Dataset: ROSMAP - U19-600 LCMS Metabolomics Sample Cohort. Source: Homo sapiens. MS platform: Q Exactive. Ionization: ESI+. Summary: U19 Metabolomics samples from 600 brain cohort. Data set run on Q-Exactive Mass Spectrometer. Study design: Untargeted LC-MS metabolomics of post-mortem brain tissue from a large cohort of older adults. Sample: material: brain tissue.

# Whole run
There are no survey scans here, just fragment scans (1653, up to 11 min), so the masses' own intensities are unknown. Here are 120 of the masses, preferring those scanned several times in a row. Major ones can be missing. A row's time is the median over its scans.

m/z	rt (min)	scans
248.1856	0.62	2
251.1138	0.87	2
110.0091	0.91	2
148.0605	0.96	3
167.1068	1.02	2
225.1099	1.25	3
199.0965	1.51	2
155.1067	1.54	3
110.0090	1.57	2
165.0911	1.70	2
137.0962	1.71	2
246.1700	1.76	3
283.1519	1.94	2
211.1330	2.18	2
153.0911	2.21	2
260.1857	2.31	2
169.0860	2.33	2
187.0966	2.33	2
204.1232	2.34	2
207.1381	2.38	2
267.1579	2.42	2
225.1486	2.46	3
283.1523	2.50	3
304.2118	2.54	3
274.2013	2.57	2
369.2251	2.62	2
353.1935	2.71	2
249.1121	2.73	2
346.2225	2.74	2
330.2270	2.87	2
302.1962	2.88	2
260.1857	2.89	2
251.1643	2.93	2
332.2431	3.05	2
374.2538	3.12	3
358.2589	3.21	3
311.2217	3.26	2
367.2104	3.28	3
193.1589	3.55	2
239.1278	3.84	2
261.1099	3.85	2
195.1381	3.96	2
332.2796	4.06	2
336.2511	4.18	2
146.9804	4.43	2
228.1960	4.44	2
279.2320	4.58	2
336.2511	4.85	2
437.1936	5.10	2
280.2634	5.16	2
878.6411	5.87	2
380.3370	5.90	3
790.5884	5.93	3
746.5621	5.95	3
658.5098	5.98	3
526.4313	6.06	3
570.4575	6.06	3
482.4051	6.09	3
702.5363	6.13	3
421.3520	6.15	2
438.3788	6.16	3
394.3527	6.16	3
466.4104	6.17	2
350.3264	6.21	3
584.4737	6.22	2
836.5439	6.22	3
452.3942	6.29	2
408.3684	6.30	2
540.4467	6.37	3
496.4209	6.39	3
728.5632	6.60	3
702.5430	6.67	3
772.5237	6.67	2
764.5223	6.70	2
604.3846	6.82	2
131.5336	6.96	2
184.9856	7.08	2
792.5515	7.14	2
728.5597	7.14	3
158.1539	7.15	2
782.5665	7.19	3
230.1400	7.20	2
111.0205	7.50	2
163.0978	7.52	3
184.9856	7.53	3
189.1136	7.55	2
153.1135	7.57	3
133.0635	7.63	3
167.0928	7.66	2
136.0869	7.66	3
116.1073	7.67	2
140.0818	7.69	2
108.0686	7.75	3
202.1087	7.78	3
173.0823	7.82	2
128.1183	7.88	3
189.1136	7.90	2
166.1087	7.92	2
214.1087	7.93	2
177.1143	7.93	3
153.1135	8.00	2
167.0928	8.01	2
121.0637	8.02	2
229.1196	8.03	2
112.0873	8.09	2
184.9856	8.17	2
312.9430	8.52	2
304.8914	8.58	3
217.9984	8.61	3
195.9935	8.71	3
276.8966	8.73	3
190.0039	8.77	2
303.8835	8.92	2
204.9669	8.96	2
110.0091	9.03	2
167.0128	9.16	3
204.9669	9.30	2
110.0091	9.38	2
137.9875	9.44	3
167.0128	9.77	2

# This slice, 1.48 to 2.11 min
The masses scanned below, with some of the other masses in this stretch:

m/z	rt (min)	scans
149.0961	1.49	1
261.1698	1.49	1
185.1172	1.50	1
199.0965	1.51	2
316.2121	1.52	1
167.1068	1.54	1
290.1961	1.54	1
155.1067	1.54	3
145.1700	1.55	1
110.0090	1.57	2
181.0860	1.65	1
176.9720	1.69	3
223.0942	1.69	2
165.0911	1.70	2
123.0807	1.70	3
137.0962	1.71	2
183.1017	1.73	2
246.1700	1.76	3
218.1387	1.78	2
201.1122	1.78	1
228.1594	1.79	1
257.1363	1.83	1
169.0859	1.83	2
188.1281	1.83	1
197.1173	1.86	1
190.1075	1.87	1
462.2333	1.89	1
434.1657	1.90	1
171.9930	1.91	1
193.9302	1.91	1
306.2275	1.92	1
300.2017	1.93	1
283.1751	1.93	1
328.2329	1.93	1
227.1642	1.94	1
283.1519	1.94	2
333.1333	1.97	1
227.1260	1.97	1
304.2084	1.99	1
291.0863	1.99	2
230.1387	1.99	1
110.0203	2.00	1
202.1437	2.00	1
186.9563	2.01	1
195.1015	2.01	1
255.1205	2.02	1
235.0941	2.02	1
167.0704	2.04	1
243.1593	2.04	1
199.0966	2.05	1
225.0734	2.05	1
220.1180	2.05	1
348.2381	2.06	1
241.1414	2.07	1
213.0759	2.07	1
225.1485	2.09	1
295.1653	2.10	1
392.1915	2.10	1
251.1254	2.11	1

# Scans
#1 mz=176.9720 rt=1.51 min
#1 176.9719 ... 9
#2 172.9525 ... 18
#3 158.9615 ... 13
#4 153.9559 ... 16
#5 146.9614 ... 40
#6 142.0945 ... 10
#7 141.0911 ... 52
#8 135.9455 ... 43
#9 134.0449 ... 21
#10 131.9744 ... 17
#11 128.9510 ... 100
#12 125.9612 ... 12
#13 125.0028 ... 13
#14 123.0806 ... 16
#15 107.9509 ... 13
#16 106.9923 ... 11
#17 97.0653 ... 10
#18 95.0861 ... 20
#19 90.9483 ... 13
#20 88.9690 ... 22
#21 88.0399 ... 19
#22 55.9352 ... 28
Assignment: Reads as iron adduct ion (FeC3H7NO4+). (p = 0.94)

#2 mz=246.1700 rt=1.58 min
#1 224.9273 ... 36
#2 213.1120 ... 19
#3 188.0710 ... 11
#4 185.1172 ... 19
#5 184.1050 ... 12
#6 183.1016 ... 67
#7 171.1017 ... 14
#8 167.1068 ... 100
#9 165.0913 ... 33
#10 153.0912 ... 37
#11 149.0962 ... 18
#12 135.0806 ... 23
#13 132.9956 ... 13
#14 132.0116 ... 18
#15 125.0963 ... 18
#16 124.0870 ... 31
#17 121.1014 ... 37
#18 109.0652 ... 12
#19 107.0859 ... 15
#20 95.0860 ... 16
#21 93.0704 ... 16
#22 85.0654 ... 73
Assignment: C12H24NO4+; most likely C12H20O4 as [M+NH4]+. No structure assigned. (p = 0.87).
Annotated peaks:
- 85.0654 C5H9O+
- 93.0704 C7H9+
- 95.0860 C7H11+
- 107.0859 C8H11+
- 109.0652 C7H9O+
- 121.1014 C9H13+
- 125.0963 C8H13O+
- 135.0806 C9H11O+
- 149.0962 C10H13O+
- 153.0912 C9H13O2+
- 165.0913 C10H13O2+
- 167.1068 C10H15O2+
- 171.1017 C9H15O3+ loss of C3H9NO
- 183.1016 C10H15O3+
- 185.1172 C10H17O3+ loss of C2H7NO

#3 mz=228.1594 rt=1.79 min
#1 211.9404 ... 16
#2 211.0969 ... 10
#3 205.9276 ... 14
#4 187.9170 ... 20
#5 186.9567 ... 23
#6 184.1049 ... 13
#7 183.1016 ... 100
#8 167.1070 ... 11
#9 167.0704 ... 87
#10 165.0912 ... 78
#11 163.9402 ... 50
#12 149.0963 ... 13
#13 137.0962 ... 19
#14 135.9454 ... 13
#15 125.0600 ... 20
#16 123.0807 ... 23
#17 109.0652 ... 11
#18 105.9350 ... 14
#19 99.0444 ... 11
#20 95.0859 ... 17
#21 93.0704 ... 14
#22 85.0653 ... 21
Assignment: The ion is C12H22NO3+. (p = 0.92).
Annotated peaks:
- 85.0653 C5H9O+
- 93.0704 C7H9+
- 95.0859 C7H11+
- 99.0444 C5H7O2+
- 109.0652 C7H9O+
- 123.0807 C8H11O+
- 125.0600 C7H9O2+
- 137.0962 C9H13O+ loss of C3H9NO2
- 149.0963 C10H13O+
- 165.0912 C10H13O2+
- 167.1070 C10H15O2+ loss of C2H7NO
- 183.1016 C10H15O3+ loss of C2H7N

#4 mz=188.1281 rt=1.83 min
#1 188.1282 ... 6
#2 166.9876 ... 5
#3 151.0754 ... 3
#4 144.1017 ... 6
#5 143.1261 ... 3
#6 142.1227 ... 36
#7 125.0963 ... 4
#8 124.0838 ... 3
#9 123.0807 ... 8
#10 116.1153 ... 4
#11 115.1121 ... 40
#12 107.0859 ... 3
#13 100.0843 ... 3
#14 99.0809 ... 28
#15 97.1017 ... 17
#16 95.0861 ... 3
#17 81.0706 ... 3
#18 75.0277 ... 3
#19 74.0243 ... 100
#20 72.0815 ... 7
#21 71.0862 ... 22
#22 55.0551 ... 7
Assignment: [M+H]+ of C9H17NO3; best candidate, uncertain: 2-amino-4-oxononanoic acid, CCCCCC(=O)CC(N)C(=O)O. (p = 0.70). Likely class: Carboxylic acids and derivatives.
Annotated peaks:
- 55.0551 C4H7+
- 71.0862 C5H11+
- 72.0815 C4H10N+
- 74.0243 C2H4NO2+
- 97.1017 C7H13+ loss of C2H5NO3
- 99.0809 C6H11O+ loss of C3H7NO2
- 115.1121 C7H15O+ loss of C2H3NO2
- 123.0807 C8H11O+
- 125.0963 C8H13O+ loss of CH5NO2
- 142.1227 C8H16NO+ loss of CH2O2
- 144.1017 C7H14NO2+ loss of C2H4O
- 188.1282 C9H18NO3+ (precursor)
Possible structures for C9H17NO3 [M+H]+ (probability):
- 2-amino-4-oxononanoic acid, CCCCCC(=O)CC(N)C(=O)O (70%)
- not listed (30%)

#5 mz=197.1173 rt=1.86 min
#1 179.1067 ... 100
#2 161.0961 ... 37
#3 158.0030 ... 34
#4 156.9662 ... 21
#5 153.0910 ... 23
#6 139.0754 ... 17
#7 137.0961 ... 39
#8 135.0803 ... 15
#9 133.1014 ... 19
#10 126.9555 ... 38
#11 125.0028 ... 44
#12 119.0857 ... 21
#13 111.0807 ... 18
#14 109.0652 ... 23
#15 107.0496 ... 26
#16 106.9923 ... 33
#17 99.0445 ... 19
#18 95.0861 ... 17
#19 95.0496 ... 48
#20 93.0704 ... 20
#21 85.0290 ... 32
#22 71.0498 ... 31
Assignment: Precursor loses H2O to 179.1067, 2 H2O to 161.0961, C2H4O2 to 137.0961, CH2O2 + H2O to 133.1014. Low-mass fragments fit 137.0961 C9H13O+, 133.1014 C10H13+, 119.0857 C9H11+, 111.0807 C7H11O+, 109.0652 C7H9O+, 107.0496 C7H7O+, 99.0445 C5H7O2+, 95.0861 C7H11+, 95.0496 C6H7O+, 93.0704 C7H9+, 85.0290 C4H5O2+, 71.0498 C4H7O+.

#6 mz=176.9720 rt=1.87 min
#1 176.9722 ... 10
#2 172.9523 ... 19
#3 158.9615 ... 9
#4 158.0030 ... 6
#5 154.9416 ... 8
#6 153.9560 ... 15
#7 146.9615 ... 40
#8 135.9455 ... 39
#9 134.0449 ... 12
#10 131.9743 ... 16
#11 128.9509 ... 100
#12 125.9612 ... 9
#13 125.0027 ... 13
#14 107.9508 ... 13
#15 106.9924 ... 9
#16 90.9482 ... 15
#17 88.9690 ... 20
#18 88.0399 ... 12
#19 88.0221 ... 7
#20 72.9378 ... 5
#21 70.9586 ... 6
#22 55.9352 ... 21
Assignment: Likely inorganic or metal-containing ion. (p = 0.80)

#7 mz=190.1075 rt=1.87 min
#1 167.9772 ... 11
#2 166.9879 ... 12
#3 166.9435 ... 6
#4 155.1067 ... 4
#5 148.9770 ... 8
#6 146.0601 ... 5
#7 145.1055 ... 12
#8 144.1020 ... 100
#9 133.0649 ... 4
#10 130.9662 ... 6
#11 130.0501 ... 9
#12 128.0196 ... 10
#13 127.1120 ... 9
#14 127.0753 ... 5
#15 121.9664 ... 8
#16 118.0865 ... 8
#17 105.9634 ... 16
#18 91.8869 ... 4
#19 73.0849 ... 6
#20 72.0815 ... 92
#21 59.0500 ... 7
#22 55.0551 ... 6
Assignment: The ion is C8H16NO4+. (p = 1.00). Likely class: Carboxylic acids and derivatives.
Annotated peaks:
- 55.0551 C4H7+
- 59.0500 C3H7O+
- 72.0815 C4H10N+
- 118.0865 C5H12NO2+ loss of C3H4O2
- 127.0753 C7H11O2+ loss of CH5NO2
- 130.0501 C5H8NO3+ loss of C3H8O
- 144.1020 C7H14NO2+ loss of CH2O2

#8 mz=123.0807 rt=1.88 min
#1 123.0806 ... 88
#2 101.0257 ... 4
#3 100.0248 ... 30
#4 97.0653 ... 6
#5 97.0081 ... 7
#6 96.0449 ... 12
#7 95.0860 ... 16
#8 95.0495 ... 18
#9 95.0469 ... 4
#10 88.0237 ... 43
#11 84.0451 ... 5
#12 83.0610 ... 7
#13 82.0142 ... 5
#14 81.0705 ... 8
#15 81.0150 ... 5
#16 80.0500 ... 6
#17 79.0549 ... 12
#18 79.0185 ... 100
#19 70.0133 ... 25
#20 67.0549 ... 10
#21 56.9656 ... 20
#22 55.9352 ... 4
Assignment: C8H11O+; most likely C8H10O as [M+H]+. No structure assigned. (p = 0.95).
Annotated peaks:
- 67.0549 C5H7+ loss of C3H4O
- 79.0185 C5H3O+ loss of C3H8
- 79.0549 C6H7+ loss of C2H4O
- 81.0705 C6H9+ loss of C2H2O
- 95.0495 C6H7O+ loss of C2H4
- 95.0860 C7H11+ loss of CO
- 97.0653 C6H9O+ loss of C2H2
- 123.0806 C8H11O+ (precursor)

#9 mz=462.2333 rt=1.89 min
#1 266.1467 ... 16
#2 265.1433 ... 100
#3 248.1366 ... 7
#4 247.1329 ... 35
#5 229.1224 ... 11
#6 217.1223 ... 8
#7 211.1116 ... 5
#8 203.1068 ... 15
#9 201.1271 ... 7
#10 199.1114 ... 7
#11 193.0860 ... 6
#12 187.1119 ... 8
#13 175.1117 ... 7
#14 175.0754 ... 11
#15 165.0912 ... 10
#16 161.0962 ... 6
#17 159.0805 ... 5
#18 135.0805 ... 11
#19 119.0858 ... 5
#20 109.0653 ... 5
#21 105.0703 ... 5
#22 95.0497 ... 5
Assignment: C21H36NO10+; most likely C21H32O10 as [M+NH4]+. No structure assigned. (p = 0.99). Likely class: Prenol lipids.
Annotated peaks:
- 95.0497 C6H7O+
- 105.0703 C8H9+
- 109.0653 C7H9O+
- 119.0858 C9H11+
- 135.0805 C9H11O+
- 159.0805 C11H11O+
- 161.0962 C11H13O+
- 165.0912 C10H13O2+
- 175.0754 C11H11O2+
- 175.1117 C12H15O+
- 187.1119 C13H15O+
- 193.0860 C11H13O3+
- 199.1114 C14H15O+
- 201.1271 C14H17O+
- 203.1068 C13H15O2+
- 211.1116 C15H15O+
- 217.1223 C14H17O2+
- 229.1224 C15H17O2+
- 247.1329 C15H19O3+
- 265.1433 C15H21O4+
Possible structures for C21H32O10 [M+NH4]+ (probability):
- dihydrophaseic acid 4-O-glucoside, CC(C=CC1(O)C2(C)COC1(C)CC(OC1OC(CO)C(O)C(O)C1O)C2)=CC(=O)O (28%)
- CC1C2(OC3OC(CO)C(O)C(O)C3O)CC34CC(=O)OC3(CC(O)C4C)C1(C)CO2 (5%)
- not listed (67%)

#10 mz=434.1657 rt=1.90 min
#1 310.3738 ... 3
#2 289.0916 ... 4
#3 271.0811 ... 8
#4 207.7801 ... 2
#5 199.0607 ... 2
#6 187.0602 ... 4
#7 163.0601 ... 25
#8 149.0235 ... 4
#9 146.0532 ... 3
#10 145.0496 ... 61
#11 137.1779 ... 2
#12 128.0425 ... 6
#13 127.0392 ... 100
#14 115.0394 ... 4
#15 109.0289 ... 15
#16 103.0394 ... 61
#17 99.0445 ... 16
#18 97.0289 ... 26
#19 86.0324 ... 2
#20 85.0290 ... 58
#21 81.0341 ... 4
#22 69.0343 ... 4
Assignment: C18H28NO11+; most likely C18H24O11 as [M+NH4]+. No structure assigned. (p = 1.00). Likely class: Saccharolipids.
Annotated peaks:
- 69.0343 C4H5O+
- 85.0290 C4H5O2+
- 97.0289 C5H5O2+
- 99.0445 C5H7O2+
- 103.0394 C4H7O3+
- 109.0289 C6H5O2+
- 127.0392 C6H7O3+
- 145.0496 C6H9O4+
- 149.0235 C8H5O3+
- 163.0601 C6H11O5+
- 187.0602 C8H11O5+
Possible structures for C18H24O11 [M+NH4]+ (probability):
- CC(O)(CC(=O)O)CC(=O)OCC1OC(Oc2ccc(O)cc2)C(O)C(O)C1O (in silico) (15%)
- Cc1c(OC2OC(COC(=O)CC(C)(O)CC(=O)O)CC(O)C2O)occc1=O (7%)
- not listed (78%)

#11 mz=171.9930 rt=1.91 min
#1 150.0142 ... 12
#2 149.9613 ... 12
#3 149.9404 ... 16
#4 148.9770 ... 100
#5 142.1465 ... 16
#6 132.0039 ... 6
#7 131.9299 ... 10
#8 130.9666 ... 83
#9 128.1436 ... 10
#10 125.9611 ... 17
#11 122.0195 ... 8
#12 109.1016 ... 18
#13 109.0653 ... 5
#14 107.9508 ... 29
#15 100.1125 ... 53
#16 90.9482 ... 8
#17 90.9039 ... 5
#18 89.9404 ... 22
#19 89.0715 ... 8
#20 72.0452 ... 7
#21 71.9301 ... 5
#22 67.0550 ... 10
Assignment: Likely inorganic or metal-containing ion. (p = 0.80)

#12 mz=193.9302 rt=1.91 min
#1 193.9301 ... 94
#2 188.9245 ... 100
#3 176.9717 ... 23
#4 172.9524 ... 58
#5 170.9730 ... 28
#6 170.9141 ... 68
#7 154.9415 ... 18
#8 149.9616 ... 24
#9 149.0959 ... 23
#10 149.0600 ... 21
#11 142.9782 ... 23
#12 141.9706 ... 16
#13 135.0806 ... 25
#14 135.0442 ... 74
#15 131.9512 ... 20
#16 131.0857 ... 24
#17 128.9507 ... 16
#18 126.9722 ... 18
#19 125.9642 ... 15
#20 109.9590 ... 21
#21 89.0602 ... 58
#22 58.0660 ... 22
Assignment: Likely inorganic or metal-containing ion. (p = 0.80)

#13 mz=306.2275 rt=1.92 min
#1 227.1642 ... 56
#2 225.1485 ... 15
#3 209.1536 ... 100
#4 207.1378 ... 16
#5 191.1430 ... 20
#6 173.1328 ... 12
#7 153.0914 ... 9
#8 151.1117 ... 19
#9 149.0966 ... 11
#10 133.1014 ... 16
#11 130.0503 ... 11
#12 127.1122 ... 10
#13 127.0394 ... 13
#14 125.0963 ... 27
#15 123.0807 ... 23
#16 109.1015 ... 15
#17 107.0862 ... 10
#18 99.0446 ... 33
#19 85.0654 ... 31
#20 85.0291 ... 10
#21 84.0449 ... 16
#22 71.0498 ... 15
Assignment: C15H32NO5+; most likely C15H28O5 as [M+NH4]+. No structure assigned. (p = 0.84).
Annotated peaks:
- 71.0498 C4H7O+
- 85.0291 C4H5O2+
- 85.0654 C5H9O+
- 99.0446 C5H7O2+
- 107.0862 C8H11+
- 109.1015 C8H13+
- 123.0807 C8H11O+
- 125.0963 C8H13O+
- 127.0394 C6H7O3+
- 127.1122 C8H15O+
- 133.1014 C10H13+
- 149.0966 C10H13O+
- 151.1117 C10H15O+
- 153.0914 C9H13O2+
- 173.1328 C13H17+
- 191.1430 C13H19O+
- 207.1378 C13H19O2+
- 209.1536 C13H21O2+
- 225.1485 C13H21O3+
- 227.1642 C13H23O3+

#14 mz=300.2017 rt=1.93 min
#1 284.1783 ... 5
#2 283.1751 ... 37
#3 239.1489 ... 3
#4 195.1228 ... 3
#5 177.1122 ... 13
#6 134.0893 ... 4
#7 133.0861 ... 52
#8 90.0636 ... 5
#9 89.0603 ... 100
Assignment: C12H26O7, seen as [M+NH4]+; assigned to Hexaethylene glycol, OCCOCCOCCOCCOCCOCCO. (p = 0.94).
Annotated peaks:
- 89.0603 C4H9O2+
- 133.0861 C6H13O3+
- 283.1751 C12H27O7+ loss of NH3
Possible structures for C12H26O7 [M+NH4]+ (probability):
- Hexaethylene glycol, OCCOCCOCCOCCOCCOCCO (94%)
- not listed (6%)

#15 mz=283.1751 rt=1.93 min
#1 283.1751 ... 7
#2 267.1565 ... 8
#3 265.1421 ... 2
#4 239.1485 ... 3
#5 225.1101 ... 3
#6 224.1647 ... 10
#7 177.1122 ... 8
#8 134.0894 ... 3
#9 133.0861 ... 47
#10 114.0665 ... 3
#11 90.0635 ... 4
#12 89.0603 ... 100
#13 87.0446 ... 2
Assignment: Elutes with scan 14, and the two masses fit one molecule, C12H26O7, as [M+NH4]+ there and [M+H]+ here. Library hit: Hexaethylene glycol; C12H26O7; [M+H]+; C(COCCOCCO)OCCOCCOCCO.
Annotated peaks:
- 87.0446 C4H7O2+
- 89.0603 C4H9O2+
- 133.0861 C6H13O3+
- 177.1122 C8H17O4+
- 283.1751 C12H27O7+ (precursor)

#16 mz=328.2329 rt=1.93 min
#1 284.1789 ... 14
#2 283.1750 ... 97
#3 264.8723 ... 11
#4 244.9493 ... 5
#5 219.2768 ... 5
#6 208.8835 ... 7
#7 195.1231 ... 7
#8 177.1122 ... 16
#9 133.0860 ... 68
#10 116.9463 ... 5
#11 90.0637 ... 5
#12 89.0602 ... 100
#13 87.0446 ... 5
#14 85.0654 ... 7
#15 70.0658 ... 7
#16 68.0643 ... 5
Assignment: [M+NH4]+ of C14H30O7; best candidate, uncertain: CCOCCOCCOCCOCCOCCOCCO. (p = 0.61). Likely class: Organooxygen compounds.
Annotated peaks:
- 85.0654 C5H9O+
- 87.0446 C4H7O2+
- 89.0602 C4H9O2+
- 133.0860 C6H13O3+
- 177.1122 C8H17O4+
- 195.1231 C8H19O5+
- 283.1750 C12H27O7+ loss of C2H7N
Possible structures for C14H30O7 [M+NH4]+ (probability):
- CCOCCOCCOCCOCCOCCOCCO (61%)
- not listed (39%)

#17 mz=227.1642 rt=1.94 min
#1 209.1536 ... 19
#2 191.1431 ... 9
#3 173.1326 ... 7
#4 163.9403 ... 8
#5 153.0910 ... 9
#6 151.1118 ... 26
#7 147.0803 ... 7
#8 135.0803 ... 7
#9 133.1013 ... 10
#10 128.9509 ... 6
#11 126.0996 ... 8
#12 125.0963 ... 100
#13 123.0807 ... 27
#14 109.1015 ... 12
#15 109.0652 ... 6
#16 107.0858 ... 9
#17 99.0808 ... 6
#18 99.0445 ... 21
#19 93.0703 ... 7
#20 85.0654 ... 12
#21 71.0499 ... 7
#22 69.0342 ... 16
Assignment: The ion is C13H23O3+. (p = 1.00).
Annotated peaks:
- 69.0342 C4H5O+
- 71.0499 C4H7O+
- 85.0654 C5H9O+
- 93.0703 C7H9+
- 99.0445 C5H7O2+
- 99.0808 C6H11O+
- 107.0858 C8H11+
- 109.0652 C7H9O+
- 109.1015 C8H13+
- 123.0807 C8H11O+
- 125.0963 C8H13O+
- 133.1013 C10H13+
- 147.0803 C10H11O+
- 151.1118 C10H15O+ loss of C3H8O2
- 153.0910 C9H13O2+ loss of C4H10O
- 173.1326 C13H17+ loss of 3 H2O
- 191.1431 C13H19O+ loss of 2 H2O
- 209.1536 C13H21O2+ loss of H2O

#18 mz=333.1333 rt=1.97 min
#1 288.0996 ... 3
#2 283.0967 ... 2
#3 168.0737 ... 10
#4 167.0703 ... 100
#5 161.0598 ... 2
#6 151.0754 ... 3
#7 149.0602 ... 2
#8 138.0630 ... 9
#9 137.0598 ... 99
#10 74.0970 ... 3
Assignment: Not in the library, but it fragments like Epiafzelechin Trimethyl Ether (COc1ccc(C2Oc3cc(OC)cc(OC)c3CC2O)cc1) offset by +15.9949 = +O. Likely C18H20O6, observed as [M+H]+. The link is tentative.
Annotated peaks:
- 137.0598 C8H9O2+
- 151.0754 C9H11O2+
- 161.0598 C10H9O2+
- 167.0703 C9H11O3+

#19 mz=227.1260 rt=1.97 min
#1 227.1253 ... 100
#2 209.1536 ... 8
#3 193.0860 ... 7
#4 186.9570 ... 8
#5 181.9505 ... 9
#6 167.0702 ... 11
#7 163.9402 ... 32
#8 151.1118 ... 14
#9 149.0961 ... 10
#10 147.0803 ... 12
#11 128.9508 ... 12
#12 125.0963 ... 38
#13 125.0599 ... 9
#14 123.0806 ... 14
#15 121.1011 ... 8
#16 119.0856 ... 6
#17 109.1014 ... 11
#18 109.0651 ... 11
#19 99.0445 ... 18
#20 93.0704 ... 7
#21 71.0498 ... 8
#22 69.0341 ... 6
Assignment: Low-mass fragments fit 151.1118 C10H15O+, 125.0963 C8H13O+, 125.0599 C7H9O2+, 123.0806 C8H11O+, 121.1011 C9H13+, 119.0856 C9H11+, 71.0498 C4H7O+.

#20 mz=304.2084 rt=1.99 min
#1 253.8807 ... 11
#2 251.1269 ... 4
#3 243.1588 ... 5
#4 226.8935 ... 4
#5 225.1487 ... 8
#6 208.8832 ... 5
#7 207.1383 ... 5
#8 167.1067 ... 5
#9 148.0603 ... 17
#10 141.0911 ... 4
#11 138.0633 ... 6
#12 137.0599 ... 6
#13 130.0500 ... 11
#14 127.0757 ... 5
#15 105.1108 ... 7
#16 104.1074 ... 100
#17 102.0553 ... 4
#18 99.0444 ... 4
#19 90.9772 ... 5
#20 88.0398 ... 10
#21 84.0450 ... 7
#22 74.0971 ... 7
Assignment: Low-mass fragments fit 104.1074 C5H14NO+, 88.0398 C3H6NO2+, 84.0450 C4H6NO+. Often a marker: 104.1074 (choline); isomers are possible.

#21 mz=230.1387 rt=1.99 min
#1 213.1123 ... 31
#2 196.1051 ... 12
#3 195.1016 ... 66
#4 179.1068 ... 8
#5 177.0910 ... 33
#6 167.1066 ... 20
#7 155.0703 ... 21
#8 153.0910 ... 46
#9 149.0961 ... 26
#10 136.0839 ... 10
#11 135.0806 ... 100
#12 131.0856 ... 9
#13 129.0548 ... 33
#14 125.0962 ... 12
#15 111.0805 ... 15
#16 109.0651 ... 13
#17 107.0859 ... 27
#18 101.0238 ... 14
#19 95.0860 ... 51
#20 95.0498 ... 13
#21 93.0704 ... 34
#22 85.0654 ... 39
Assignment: C11H20NO4+; most likely C11H16O4 as [M+NH4]+. No structure assigned. (p = 0.98).
Annotated peaks:
- 85.0654 C5H9O+
- 93.0704 C7H9+
- 95.0498 C6H7O+
- 95.0860 C7H11+
- 101.0238 C4H5O3+
- 107.0859 C8H11+
- 109.0651 C7H9O+
- 111.0805 C7H11O+
- 125.0962 C8H13O+
- 129.0548 C6H9O3+
- 131.0856 C10H11+
- 135.0806 C9H11O+
- 149.0961 C10H13O+
- 153.0910 C9H13O2+ loss of C2H7NO2
- 155.0703 C8H11O3+ loss of C3H9NO
- 167.1066 C10H15O2+ loss of CH5NO2
- 177.0910 C11H13O2+ loss of 2 H2O + NH3
- 195.1016 C11H15O3+ loss of H2O + NH3
- 213.1123 C11H17O4+ loss of NH3

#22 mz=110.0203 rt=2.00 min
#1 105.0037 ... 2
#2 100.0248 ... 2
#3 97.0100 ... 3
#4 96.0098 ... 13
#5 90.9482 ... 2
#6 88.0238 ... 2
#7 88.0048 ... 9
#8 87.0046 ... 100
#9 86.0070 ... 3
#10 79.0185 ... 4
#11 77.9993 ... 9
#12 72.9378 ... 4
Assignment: Likely inorganic or metal-containing ion. A better scan would help confirm this. (p = 0.89)

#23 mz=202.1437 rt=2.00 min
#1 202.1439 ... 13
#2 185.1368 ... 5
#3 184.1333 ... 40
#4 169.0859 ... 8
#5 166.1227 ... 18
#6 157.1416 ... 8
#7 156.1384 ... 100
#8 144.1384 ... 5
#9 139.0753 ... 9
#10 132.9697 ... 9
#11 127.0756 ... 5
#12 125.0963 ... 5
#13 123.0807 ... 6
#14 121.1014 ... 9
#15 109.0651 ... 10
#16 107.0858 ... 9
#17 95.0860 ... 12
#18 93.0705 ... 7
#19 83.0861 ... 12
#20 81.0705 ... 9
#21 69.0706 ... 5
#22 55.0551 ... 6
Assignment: The ion is C10H20NO3+. (p = 0.99).
Annotated peaks:
- 55.0551 C4H7+
- 69.0706 C5H9+
- 81.0705 C6H9+
- 83.0861 C6H11+
- 93.0705 C7H9+
- 95.0860 C7H11+
- 107.0858 C8H11+
- 109.0651 C7H9O+
- 121.1014 C9H13+
- 123.0807 C8H11O+
- 125.0963 C8H13O+ loss of C2H7NO2
- 127.0756 C7H11O2+ loss of C3H9NO
- 139.0753 C8H11O2+
- 144.1384 C8H18NO+ loss of C2H2O2
- 156.1384 C9H18NO+ loss of CH2O2
- 166.1227 C10H16NO+ loss of 2 H2O
- 184.1333 C10H18NO2+ loss of H2O
- 202.1439 C10H20NO3+ (precursor)

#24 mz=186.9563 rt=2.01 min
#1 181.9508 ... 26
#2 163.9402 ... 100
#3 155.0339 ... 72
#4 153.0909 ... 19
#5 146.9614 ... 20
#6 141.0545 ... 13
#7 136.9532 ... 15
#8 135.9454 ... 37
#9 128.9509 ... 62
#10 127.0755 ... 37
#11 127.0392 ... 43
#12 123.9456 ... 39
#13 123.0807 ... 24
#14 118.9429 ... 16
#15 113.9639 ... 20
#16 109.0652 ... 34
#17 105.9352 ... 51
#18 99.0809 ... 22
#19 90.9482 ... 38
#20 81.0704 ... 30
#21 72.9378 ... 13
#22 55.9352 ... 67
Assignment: Likely inorganic or metal-containing ion. (p = 0.80)

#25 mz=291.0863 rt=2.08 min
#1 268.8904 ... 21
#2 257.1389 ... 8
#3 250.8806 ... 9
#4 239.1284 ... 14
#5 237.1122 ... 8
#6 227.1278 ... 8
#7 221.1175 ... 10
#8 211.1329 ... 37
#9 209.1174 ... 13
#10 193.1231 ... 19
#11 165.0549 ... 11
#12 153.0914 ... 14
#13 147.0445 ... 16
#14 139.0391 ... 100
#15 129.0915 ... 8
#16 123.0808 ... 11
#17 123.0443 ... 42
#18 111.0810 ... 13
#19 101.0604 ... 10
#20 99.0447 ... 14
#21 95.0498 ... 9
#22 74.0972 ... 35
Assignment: The ion is C15H15O6+. (p = 1.00). Likely class: Flavonoids.
Annotated peaks:
- 95.0498 C6H7O+
- 99.0447 C5H7O2+
- 101.0604 C5H9O2+
- 111.0810 C7H11O+
- 123.0443 C7H7O2+
- 123.0808 C8H11O+
- 139.0391 C7H7O3+
- 147.0445 C9H7O2+
- 165.0549 C9H9O3+
Possible structures for C15H14O6 [M+H]+ (probability):
- epicatechin, Oc1cc(O)c2c(c1)OC(c1ccc(O)c(O)c1)C(O)C2 (34%)
- Robinetinidol, Oc1ccc2c(c1)OC(c1cc(O)c(O)c(O)c1)C(O)C2 (4%)
- not listed (62%)

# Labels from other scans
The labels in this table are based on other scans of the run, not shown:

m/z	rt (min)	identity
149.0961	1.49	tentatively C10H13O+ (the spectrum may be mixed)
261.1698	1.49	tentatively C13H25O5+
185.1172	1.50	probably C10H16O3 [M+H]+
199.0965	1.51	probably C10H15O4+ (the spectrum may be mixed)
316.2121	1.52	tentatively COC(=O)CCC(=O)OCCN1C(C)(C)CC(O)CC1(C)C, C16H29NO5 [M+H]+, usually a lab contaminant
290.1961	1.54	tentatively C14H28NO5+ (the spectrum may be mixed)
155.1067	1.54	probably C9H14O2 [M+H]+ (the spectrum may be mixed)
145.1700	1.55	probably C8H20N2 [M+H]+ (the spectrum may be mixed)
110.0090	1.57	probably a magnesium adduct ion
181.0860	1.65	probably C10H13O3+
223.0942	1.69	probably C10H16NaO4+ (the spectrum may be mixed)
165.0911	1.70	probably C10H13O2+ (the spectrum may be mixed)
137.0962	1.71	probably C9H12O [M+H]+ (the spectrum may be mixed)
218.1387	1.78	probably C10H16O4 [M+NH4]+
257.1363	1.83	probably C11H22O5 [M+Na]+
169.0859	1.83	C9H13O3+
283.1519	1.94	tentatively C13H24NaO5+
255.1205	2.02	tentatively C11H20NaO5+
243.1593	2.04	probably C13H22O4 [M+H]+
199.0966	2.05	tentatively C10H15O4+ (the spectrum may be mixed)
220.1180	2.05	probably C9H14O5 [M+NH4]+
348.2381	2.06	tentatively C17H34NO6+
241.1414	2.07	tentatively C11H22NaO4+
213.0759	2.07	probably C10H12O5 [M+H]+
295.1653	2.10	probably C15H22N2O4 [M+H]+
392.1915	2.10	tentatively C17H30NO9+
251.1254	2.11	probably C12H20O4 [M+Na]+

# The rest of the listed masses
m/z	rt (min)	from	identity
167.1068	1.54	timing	probably [M+H-H2O]+ of the molecule that gives 185.1172 (C10H16O3)
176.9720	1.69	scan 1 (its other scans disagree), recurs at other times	probably an iron adduct ion (perhaps background, or a peak's tail)
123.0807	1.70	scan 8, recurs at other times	probably C8H10O [M+H]+ (perhaps background, or a peak's tail)
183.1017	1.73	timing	probably [M+H-H2O]+ of the molecule that gives 218.1387 (C10H16O4)
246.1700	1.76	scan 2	probably C12H20O4 [M+NH4]+
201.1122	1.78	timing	probably [M+H]+ of the molecule that gives 218.1387 (C10H16O4)
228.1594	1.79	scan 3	C12H22NO3+
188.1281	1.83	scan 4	tentatively 2-amino-4-oxononanoic acid, C9H17NO3 [M+H]+
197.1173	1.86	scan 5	unassigned
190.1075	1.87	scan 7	C8H16NO4+
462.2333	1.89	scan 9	probably C21H32O10 [M+NH4]+
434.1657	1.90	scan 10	probably C18H24O11 [M+NH4]+
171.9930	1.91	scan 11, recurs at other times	probably an inorganic or metal-containing ion (perhaps background, or a peak's tail)
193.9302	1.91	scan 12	probably an inorganic or metal-containing ion
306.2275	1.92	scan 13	probably C15H28O5 [M+NH4]+
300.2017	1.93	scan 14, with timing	probably [M+NH4]+ of the molecule that gives 283.1751 (putatively Hexaethylene glycol), usually a lab contaminant
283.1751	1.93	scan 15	putatively Hexaethylene glycol, C12H26O7 [M+H]+, usually a lab contaminant
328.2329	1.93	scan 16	tentatively CCOCCOCCOCCOCCOCCOCCO, C14H30O7 [M+NH4]+, usually a lab contaminant
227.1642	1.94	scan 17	C13H23O3+
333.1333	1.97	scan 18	probably C18H20O6 [M+H]+
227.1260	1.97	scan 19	unassigned
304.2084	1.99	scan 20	unassigned
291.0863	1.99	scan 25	C15H15O6+
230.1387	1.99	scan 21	probably C11H16O4 [M+NH4]+
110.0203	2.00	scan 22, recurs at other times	probably an inorganic or metal-containing ion (perhaps background, or a peak's tail)
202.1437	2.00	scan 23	C10H20NO3+
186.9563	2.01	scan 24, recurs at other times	probably an inorganic or metal-containing ion (perhaps background, or a peak's tail)
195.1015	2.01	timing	probably [M+H-H2O]+ of the molecule that gives 230.1387 (C11H16O4)
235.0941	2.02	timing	probably [M+Na]+ of the molecule that gives 230.1387 (C11H16O4)
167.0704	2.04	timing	probably [M+H-2H2O]+ of the molecule that gives 220.1180 (C9H14O5)
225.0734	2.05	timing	probably [M+Na]+ of the molecule that gives 220.1180 (C9H14O5)
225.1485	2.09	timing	probably [M+H-H2O]+ of the molecule that gives 243.1593 (C13H22O4)

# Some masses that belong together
- At 1.50 min, 2 masses probably come from one molecule, C10H16O3: 185.1172 [M+H]+ and 167.1068 [M+H-H2O]+.
- At 1.78 min, 3 masses probably come from one molecule, C10H16O4: 218.1387 [M+NH4]+, 201.1122 [M+H]+ and 183.1017 [M+H-H2O]+.
- At 1.93 min, 2 masses probably come from one molecule, putatively Hexaethylene glycol (C12H26O7), usually a lab contaminant: 283.1751 [M+H]+ and 300.2017 [M+NH4]+.
- At 1.99 min, 3 masses probably come from one molecule, C11H16O4: 230.1387 [M+NH4]+, 235.0941 [M+Na]+ and 195.1015 [M+H-H2O]+.
- At 2.04 min, 2 masses probably come from one molecule, C13H22O4: 243.1593 [M+H]+ and 225.1485 [M+H-H2O]+.
- At 2.05 min, 3 masses probably come from one molecule, C9H14O5: 220.1180 [M+NH4]+, 225.0734 [M+Na]+ and 167.0704 [M+H-2H2O]+.